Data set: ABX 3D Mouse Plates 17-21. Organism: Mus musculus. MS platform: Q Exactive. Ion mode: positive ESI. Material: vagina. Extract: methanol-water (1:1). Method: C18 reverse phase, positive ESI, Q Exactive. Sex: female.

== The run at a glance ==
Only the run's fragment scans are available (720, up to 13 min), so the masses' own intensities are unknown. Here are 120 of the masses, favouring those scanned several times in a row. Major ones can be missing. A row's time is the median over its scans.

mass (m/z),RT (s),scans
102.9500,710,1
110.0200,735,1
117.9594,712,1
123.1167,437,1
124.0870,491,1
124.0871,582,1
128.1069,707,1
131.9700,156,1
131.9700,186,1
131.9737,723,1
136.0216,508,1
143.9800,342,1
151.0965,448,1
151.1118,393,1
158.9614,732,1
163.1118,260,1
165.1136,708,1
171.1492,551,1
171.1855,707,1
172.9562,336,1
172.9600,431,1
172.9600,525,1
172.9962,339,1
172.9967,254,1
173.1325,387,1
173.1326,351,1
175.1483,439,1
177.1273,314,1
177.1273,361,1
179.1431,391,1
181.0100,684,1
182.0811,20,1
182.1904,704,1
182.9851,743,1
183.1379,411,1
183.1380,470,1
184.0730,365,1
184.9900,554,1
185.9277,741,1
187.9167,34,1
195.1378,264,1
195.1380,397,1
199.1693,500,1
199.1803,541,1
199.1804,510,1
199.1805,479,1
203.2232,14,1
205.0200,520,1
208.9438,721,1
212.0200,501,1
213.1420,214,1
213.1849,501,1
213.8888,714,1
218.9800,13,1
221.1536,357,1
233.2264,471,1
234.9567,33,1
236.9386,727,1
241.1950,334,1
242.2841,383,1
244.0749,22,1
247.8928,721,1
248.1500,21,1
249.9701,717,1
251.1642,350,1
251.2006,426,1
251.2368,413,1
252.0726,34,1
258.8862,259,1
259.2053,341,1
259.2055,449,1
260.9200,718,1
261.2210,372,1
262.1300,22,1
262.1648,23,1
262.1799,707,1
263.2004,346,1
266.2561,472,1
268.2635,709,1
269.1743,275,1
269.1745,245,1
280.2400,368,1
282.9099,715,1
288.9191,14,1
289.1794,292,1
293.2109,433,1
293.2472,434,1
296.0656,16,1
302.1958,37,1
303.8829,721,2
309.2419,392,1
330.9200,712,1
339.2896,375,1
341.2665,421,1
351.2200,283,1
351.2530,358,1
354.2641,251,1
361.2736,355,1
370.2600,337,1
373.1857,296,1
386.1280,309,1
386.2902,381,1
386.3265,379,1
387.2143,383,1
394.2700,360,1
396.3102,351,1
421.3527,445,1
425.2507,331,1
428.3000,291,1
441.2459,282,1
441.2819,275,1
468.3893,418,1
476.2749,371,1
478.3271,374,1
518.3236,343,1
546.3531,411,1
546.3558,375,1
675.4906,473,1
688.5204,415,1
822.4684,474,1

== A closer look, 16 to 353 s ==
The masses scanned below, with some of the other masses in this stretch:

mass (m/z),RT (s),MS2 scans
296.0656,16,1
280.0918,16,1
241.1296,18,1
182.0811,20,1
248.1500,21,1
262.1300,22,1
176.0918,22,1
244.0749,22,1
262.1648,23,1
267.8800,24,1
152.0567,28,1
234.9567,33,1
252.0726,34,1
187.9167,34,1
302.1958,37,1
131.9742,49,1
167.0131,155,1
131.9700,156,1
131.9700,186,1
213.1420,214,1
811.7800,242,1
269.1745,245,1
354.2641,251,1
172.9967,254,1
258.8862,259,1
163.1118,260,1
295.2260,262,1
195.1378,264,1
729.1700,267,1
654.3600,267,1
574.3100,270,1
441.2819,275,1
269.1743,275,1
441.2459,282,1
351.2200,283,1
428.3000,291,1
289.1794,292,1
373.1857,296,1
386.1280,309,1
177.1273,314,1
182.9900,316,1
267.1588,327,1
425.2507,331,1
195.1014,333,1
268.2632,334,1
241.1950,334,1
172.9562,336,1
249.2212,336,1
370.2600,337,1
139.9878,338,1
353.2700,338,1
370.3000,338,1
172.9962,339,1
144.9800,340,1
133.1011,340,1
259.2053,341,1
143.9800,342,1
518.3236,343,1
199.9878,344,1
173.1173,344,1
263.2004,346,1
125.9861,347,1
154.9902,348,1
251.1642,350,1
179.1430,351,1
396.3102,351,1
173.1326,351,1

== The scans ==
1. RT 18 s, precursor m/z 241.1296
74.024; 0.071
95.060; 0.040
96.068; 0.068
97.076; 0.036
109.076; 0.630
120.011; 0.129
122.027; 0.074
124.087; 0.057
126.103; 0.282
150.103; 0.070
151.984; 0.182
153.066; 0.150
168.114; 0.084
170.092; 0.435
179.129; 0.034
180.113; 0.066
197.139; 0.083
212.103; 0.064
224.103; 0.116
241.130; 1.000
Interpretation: Anserine, C10H16N4O3, [M+H]+, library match (level 2). SMILES Cn1cncc1CC(NC(=O)CCN)C(=O)O. (Organic acids and derivatives / Peptidomimetics).
Peak assignments:
95.060 C5H7N2+ (piece *Cc1cncn1C)
97.076 C5H9N2+ (piece *Cc1cncn1C)
109.076 C6H9N2+
124.087 C6H10N3+
126.103 C6H12N3+
150.103 C8H12N3+ (loss of C2H5NO3)
153.066 C7H9N2O2+ (piece *C(Cc1cncn1C)C(=O)O)
168.114 C8H14N3O+ (loss of C2H3NO2)
170.092 C7H12N3O2+ (piece *NC(Cc1cncn1C)C(=O)O)
179.129 C9H15N4+ (loss of CH2O3)
180.113 C9H14N3O+ (loss of CH3NO2)
197.139 C9H17N4O+ (loss of CO2)
212.103 C9H14N3O3+ (loss of CH3N)
224.103 C10H14N3O3+ (loss of NH3)
241.130 precursor

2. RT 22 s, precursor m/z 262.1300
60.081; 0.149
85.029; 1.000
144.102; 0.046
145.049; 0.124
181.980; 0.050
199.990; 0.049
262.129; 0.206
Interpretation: A weak lead: CAR 4:1;O2, C11H19NO6, [M+H]+.
Peak assignments:
60.081 C3H10N+
85.029 C4H5O2+
144.102 C7H14NO2+
145.049 C6H9O4+
262.129 precursor

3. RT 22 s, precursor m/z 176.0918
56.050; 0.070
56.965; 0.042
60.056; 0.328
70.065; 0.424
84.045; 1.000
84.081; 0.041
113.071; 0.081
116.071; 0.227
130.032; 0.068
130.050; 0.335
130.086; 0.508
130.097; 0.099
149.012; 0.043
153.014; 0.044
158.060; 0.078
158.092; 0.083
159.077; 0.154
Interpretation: Likely formula C7H13NO4 ([M+H]+, ion C7H14NO4+).
Peak assignments:
56.050 C3H6N+
70.065 C4H8N+
84.045 C4H6NO+ (loss of C3H8O3)
84.081 C5H10N+ (loss of C2H4O4)
116.071 C5H10NO2+ (loss of C2H4O2)
130.050 C5H8NO3+ (loss of C2H6O)
130.086 C6H12NO2+ (loss of CH2O2)

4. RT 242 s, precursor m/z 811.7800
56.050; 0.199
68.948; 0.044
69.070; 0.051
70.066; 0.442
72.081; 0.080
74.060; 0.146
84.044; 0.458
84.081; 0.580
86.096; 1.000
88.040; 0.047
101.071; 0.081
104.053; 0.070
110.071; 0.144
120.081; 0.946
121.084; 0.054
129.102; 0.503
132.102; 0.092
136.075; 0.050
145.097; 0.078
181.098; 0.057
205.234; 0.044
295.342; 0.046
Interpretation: Small ions: 145.097 C6H13N2O2+, 132.102 C6H14NO2+, 129.102 C6H13N2O+, 120.081 C8H10N+, 101.071 C4H9N2O+, 86.096 C5H12N+, 84.081 C5H10N+, 84.044 C4H6NO+, 74.060 C3H8NO+, 72.081 C4H10N+, 70.066 C4H8N+, 69.070 C5H9+, 56.050 C3H6N+. No formula scored well. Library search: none.

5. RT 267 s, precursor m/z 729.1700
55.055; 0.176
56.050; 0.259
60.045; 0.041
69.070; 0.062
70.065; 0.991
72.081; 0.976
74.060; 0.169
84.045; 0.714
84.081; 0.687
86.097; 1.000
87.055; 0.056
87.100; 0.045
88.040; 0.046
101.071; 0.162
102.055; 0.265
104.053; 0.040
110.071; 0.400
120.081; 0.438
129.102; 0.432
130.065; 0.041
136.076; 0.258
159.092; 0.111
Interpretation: Small ions: 159.092 C10H11N2+, 136.076 C8H10NO+, 129.102 C6H13N2O+, 120.081 C8H10N+, 110.071 C5H8N3+, 102.055 C4H8NO2+, 101.071 C4H9N2O+, 87.055 C3H7N2O+, 86.097 C5H12N+, 84.081 C5H10N+, 84.045 C4H6NO+, 74.060 C3H8NO+, 72.081 C4H10N+, 70.065 C4H8N+, 69.070 C5H9+, 56.050 C3H6N+, 55.055 C4H7+. No formula scored well. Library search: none.

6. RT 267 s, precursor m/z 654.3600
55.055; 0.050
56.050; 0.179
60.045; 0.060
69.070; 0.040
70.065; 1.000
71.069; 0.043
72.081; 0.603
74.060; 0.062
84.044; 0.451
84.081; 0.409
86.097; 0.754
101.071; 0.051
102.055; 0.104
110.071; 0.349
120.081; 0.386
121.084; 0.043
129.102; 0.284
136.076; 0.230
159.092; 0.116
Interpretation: Small ions: 159.092 C10H11N2+, 136.076 C8H10NO+, 129.102 C6H13N2O+, 120.081 C8H10N+, 110.071 C5H8N3+, 102.055 C4H8NO2+, 101.071 C4H9N2O+, 86.097 C5H12N+, 84.081 C5H10N+, 84.044 C4H6NO+, 74.060 C3H8NO+, 72.081 C4H10N+, 70.065 C4H8N+, 60.045 C2H6NO+, 56.050 C3H6N+. No formula scored well. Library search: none.

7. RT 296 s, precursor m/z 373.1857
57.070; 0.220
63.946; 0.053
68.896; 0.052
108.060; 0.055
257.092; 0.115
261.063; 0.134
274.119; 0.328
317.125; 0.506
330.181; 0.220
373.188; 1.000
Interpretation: Losses from the precursor: HNCO to 330.181. Small ions: 57.070 C4H9+. No formula scored well. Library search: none.

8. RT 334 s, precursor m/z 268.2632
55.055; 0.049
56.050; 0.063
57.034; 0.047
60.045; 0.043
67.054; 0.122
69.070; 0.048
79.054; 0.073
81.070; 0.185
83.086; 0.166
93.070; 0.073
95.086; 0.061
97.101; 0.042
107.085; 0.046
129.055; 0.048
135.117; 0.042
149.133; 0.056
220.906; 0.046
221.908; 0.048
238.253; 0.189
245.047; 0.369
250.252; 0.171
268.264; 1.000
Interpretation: Ion formula C17H34NO+; adduct and structure open.
Peak assignments:
55.055 C4H7+
56.050 C3H6N+
57.034 C3H5O+
60.045 C2H6NO+
67.054 C5H7+
69.070 C5H9+
79.054 C6H7+
81.070 C6H9+
83.086 C6H11+
93.070 C7H9+
95.086 C7H11+
97.101 C7H13+
107.085 C8H11+
135.117 C10H15+
238.253 C16H32N+ (loss of CH2O)
250.252 C17H32N+ (loss of H2O)
268.264 precursor

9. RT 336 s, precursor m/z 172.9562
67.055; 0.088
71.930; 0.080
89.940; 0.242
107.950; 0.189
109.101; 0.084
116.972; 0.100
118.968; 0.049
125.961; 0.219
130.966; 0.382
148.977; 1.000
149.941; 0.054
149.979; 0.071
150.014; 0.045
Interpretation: Likely inorganic or metal-containing ion.

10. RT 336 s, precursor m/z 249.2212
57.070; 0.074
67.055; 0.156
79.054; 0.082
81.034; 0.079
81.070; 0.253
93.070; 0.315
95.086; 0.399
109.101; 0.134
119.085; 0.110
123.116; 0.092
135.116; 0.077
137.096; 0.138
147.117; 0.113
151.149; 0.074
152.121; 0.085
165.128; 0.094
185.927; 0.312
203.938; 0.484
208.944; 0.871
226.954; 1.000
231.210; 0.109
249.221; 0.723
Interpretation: Ion formula C17H29O+; adduct and structure open. This scan alone may not settle the call. Much of the strong signal is not assigned to this ion.

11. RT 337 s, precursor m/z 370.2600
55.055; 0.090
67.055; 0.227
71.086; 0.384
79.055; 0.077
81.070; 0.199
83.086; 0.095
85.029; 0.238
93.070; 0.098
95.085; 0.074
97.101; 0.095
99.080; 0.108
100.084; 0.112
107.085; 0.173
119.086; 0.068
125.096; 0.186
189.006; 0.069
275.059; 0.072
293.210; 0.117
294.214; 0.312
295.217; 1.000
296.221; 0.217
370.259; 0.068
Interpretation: Best ion formula, uncertain: C20H36NO5+.

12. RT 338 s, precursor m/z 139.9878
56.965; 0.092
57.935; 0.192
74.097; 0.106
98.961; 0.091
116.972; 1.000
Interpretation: Likely inorganic or metal-containing ion. This scan alone may not settle the call.

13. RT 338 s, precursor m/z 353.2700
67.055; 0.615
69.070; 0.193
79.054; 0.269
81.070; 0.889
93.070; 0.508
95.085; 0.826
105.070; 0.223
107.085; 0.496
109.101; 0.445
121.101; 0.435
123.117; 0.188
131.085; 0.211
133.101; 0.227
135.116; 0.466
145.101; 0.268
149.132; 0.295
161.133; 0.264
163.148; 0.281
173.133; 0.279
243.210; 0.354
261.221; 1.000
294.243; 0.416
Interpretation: A weak lead: MG 18:3, C21H36O4, [M+H]+.
Peak assignments:
67.055 C5H7+
69.070 C5H9+
79.054 C6H7+
81.070 C6H9+
93.070 C7H9+
95.085 C7H11+
105.070 C8H9+
107.085 C8H11+
109.101 C8H13+
121.101 C9H13+
123.117 C9H15+
131.085 C10H11+
133.101 C10H13+
135.116 C10H15+
145.101 C11H13+
149.132 C11H17+
161.133 C12H17+
163.148 C12H19+
173.133 C13H17+
243.210 C18H27+
261.221 C18H29O+ (loss of C3H8O3)

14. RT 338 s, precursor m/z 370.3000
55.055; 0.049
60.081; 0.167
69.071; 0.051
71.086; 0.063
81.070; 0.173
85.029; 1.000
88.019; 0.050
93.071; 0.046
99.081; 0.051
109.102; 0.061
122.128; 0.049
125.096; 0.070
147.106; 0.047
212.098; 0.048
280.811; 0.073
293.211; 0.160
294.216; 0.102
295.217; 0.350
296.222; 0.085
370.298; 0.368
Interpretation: Small ions: 125.096 C8H13O+, 109.102 C8H13+, 99.081 C6H11O+, 85.029 C4H5O2+, 81.070 C6H9+, 71.086 C5H11+, 69.071 C5H9+, 60.081 C3H10N+. No formula scored well. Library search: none.

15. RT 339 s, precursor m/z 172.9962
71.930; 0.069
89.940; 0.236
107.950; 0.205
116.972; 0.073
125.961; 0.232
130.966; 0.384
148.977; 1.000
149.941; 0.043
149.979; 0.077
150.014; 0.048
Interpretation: Likely inorganic or metal-containing ion.

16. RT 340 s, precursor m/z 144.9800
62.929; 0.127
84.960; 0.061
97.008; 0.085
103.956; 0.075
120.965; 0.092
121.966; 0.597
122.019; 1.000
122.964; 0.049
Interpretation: Likely inorganic or metal-containing ion.

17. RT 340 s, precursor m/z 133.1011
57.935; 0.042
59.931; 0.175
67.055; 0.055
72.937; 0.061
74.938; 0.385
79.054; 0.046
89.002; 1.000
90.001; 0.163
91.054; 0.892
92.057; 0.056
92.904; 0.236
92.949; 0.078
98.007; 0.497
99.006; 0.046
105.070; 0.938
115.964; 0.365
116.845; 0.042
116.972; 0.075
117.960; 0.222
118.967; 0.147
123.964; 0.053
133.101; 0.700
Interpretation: Ion formula C10H13+; adduct and structure open. Much of the strong signal is not assigned to this ion.

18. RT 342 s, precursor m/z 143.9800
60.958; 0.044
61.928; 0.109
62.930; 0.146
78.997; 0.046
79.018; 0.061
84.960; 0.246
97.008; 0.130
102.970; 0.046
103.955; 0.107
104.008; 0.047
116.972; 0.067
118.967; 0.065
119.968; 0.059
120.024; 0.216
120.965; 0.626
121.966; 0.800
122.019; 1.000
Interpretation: Likely inorganic or metal-containing ion.

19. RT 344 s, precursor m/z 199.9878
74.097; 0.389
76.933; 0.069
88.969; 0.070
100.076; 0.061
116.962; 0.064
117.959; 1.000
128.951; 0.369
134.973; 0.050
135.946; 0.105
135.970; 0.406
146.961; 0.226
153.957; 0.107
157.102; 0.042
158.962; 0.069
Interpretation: Likely inorganic or metal-containing ion.

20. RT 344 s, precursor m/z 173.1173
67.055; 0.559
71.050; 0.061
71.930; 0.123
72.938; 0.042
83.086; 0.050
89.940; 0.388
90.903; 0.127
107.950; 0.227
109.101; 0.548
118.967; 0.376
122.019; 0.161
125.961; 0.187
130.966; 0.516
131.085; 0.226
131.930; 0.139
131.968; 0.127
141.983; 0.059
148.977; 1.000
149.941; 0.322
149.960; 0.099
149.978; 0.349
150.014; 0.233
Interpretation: Likely formula C9H16O3 ([M+H]+, ion C9H17O3+). Much of the strong signal is not assigned to this ion.

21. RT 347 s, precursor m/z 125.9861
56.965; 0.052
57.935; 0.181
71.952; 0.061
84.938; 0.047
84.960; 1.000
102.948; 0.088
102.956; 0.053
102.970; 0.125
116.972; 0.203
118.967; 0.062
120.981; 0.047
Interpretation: Likely inorganic or metal-containing ion.

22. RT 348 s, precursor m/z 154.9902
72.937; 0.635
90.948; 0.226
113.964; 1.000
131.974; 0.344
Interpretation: Likely inorganic or metal-containing ion.

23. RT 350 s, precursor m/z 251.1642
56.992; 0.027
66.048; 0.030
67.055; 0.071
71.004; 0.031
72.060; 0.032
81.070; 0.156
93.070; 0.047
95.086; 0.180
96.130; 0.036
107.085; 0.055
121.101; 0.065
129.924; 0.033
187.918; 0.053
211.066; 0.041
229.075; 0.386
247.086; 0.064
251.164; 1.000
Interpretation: Best ion formula, uncertain: C15H23O3+.
Peak assignments:
67.055 C5H7+
81.070 C6H9+
93.070 C7H9+
95.086 C7H11+
107.085 C8H11+
121.101 C9H13+
251.164 precursor

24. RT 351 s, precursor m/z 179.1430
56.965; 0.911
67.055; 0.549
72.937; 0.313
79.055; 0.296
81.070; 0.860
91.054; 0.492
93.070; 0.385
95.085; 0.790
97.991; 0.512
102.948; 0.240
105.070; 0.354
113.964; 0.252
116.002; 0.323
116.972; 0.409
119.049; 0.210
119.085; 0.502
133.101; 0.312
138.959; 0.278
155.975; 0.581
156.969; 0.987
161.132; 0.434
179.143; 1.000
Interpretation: Likely formula C12H18O ([M+H]+, ion C12H19O+).
Peak assignments:
67.055 C5H7+
79.055 C6H7+
81.070 C6H9+ (loss of C6H10O)
91.054 C7H7+ (loss of C5H12O)
93.070 C7H9+ (loss of C5H10O)
95.085 C7H11+ (loss of C5H8O)
105.070 C8H9+ (loss of C4H10O)
119.085 C9H11+ (loss of C3H8O)
133.101 C10H13+ (loss of C2H6O)
161.132 C12H17+ (loss of H2O)
179.143 precursor

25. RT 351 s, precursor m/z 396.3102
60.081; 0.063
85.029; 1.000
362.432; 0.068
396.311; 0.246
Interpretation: Ion formula C23H42NO4+; adduct and structure open.
Peak assignments:
60.081 C3H10N+
85.029 C4H5O2+
396.311 precursor

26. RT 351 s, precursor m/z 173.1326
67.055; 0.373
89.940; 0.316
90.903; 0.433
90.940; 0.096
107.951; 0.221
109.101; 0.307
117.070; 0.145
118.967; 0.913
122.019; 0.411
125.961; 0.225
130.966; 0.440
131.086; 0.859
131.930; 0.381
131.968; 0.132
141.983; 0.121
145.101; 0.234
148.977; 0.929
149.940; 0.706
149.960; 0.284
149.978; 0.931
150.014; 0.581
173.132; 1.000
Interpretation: Ion formula C13H17+; adduct and structure open. This scan alone may not settle the call. Much of the strong signal is not assigned to this ion.

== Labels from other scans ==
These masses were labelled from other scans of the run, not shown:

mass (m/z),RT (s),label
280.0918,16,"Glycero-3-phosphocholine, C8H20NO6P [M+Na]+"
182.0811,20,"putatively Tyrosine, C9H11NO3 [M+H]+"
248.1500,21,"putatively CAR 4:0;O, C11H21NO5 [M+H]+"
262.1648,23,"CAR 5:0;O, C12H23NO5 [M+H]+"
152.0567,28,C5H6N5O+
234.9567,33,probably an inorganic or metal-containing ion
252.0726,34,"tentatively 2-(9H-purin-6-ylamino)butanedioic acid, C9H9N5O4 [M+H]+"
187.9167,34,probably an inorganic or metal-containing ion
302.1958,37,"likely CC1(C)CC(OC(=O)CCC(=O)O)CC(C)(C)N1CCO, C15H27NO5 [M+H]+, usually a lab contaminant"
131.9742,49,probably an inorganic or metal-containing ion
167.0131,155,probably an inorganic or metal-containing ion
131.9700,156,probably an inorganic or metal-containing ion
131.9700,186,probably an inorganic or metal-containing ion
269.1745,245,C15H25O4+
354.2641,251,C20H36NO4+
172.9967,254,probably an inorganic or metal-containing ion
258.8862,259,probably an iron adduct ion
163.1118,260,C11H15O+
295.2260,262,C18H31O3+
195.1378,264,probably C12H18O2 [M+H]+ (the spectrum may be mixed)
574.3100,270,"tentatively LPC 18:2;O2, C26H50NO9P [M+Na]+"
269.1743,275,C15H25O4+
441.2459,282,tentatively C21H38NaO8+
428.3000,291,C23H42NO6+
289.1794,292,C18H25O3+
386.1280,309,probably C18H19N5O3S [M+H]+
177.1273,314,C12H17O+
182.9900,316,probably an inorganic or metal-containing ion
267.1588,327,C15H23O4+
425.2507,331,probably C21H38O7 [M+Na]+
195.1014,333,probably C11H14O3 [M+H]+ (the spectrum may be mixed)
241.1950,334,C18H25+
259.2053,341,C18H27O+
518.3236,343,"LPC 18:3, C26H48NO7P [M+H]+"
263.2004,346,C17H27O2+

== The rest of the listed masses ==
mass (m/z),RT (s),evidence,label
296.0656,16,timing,probably [M+K]+ of the molecule that gives 280.0918 (Glycero-3-phosphocholine)
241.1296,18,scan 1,"putatively Anserine, C10H16N4O3 [M+H]+"
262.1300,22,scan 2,"tentatively CAR 4:1;O2, C11H19NO6 [M+H]+"
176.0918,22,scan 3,probably C7H13NO4 [M+H]+
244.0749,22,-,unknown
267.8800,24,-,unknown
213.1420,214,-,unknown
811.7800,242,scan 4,unknown
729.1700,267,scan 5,unknown
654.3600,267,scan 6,unknown
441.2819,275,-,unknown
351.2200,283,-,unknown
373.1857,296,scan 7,unknown
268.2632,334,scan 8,C17H34NO+
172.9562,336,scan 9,probably an inorganic or metal-containing ion
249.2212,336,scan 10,probably C17H29O+ (the spectrum may be mixed)
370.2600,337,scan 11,tentatively C20H36NO5+
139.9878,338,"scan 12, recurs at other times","probably an inorganic or metal-containing ion (perhaps background, or a peak's tail)"
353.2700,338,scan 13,"tentatively MG 18:3, C21H36O4 [M+H]+"
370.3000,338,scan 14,unknown
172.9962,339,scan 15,probably an inorganic or metal-containing ion
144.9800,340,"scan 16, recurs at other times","probably an inorganic or metal-containing ion (perhaps background, or a peak's tail)"
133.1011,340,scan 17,probably C10H13+ (the spectrum may be mixed)
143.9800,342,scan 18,probably an inorganic or metal-containing ion
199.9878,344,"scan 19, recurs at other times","probably an inorganic or metal-containing ion (perhaps background, or a peak's tail)"
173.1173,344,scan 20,probably C9H16O3 [M+H]+ (the spectrum may be mixed)
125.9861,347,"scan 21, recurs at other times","probably an inorganic or metal-containing ion (perhaps background, or a peak's tail)"
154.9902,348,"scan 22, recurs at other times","probably an inorganic or metal-containing ion (perhaps background, or a peak's tail)"
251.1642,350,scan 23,tentatively C15H23O3+
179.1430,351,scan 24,probably C12H18O [M+H]+
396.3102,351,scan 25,C23H42NO4+
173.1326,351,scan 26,probably C13H17+ (the spectrum may be mixed)

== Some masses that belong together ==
- At 16 s, 2 masses probably come from one molecule, Glycero-3-phosphocholine (C8H20NO6P): 280.0918 [M+Na]+ and 296.0656 [M+K]+.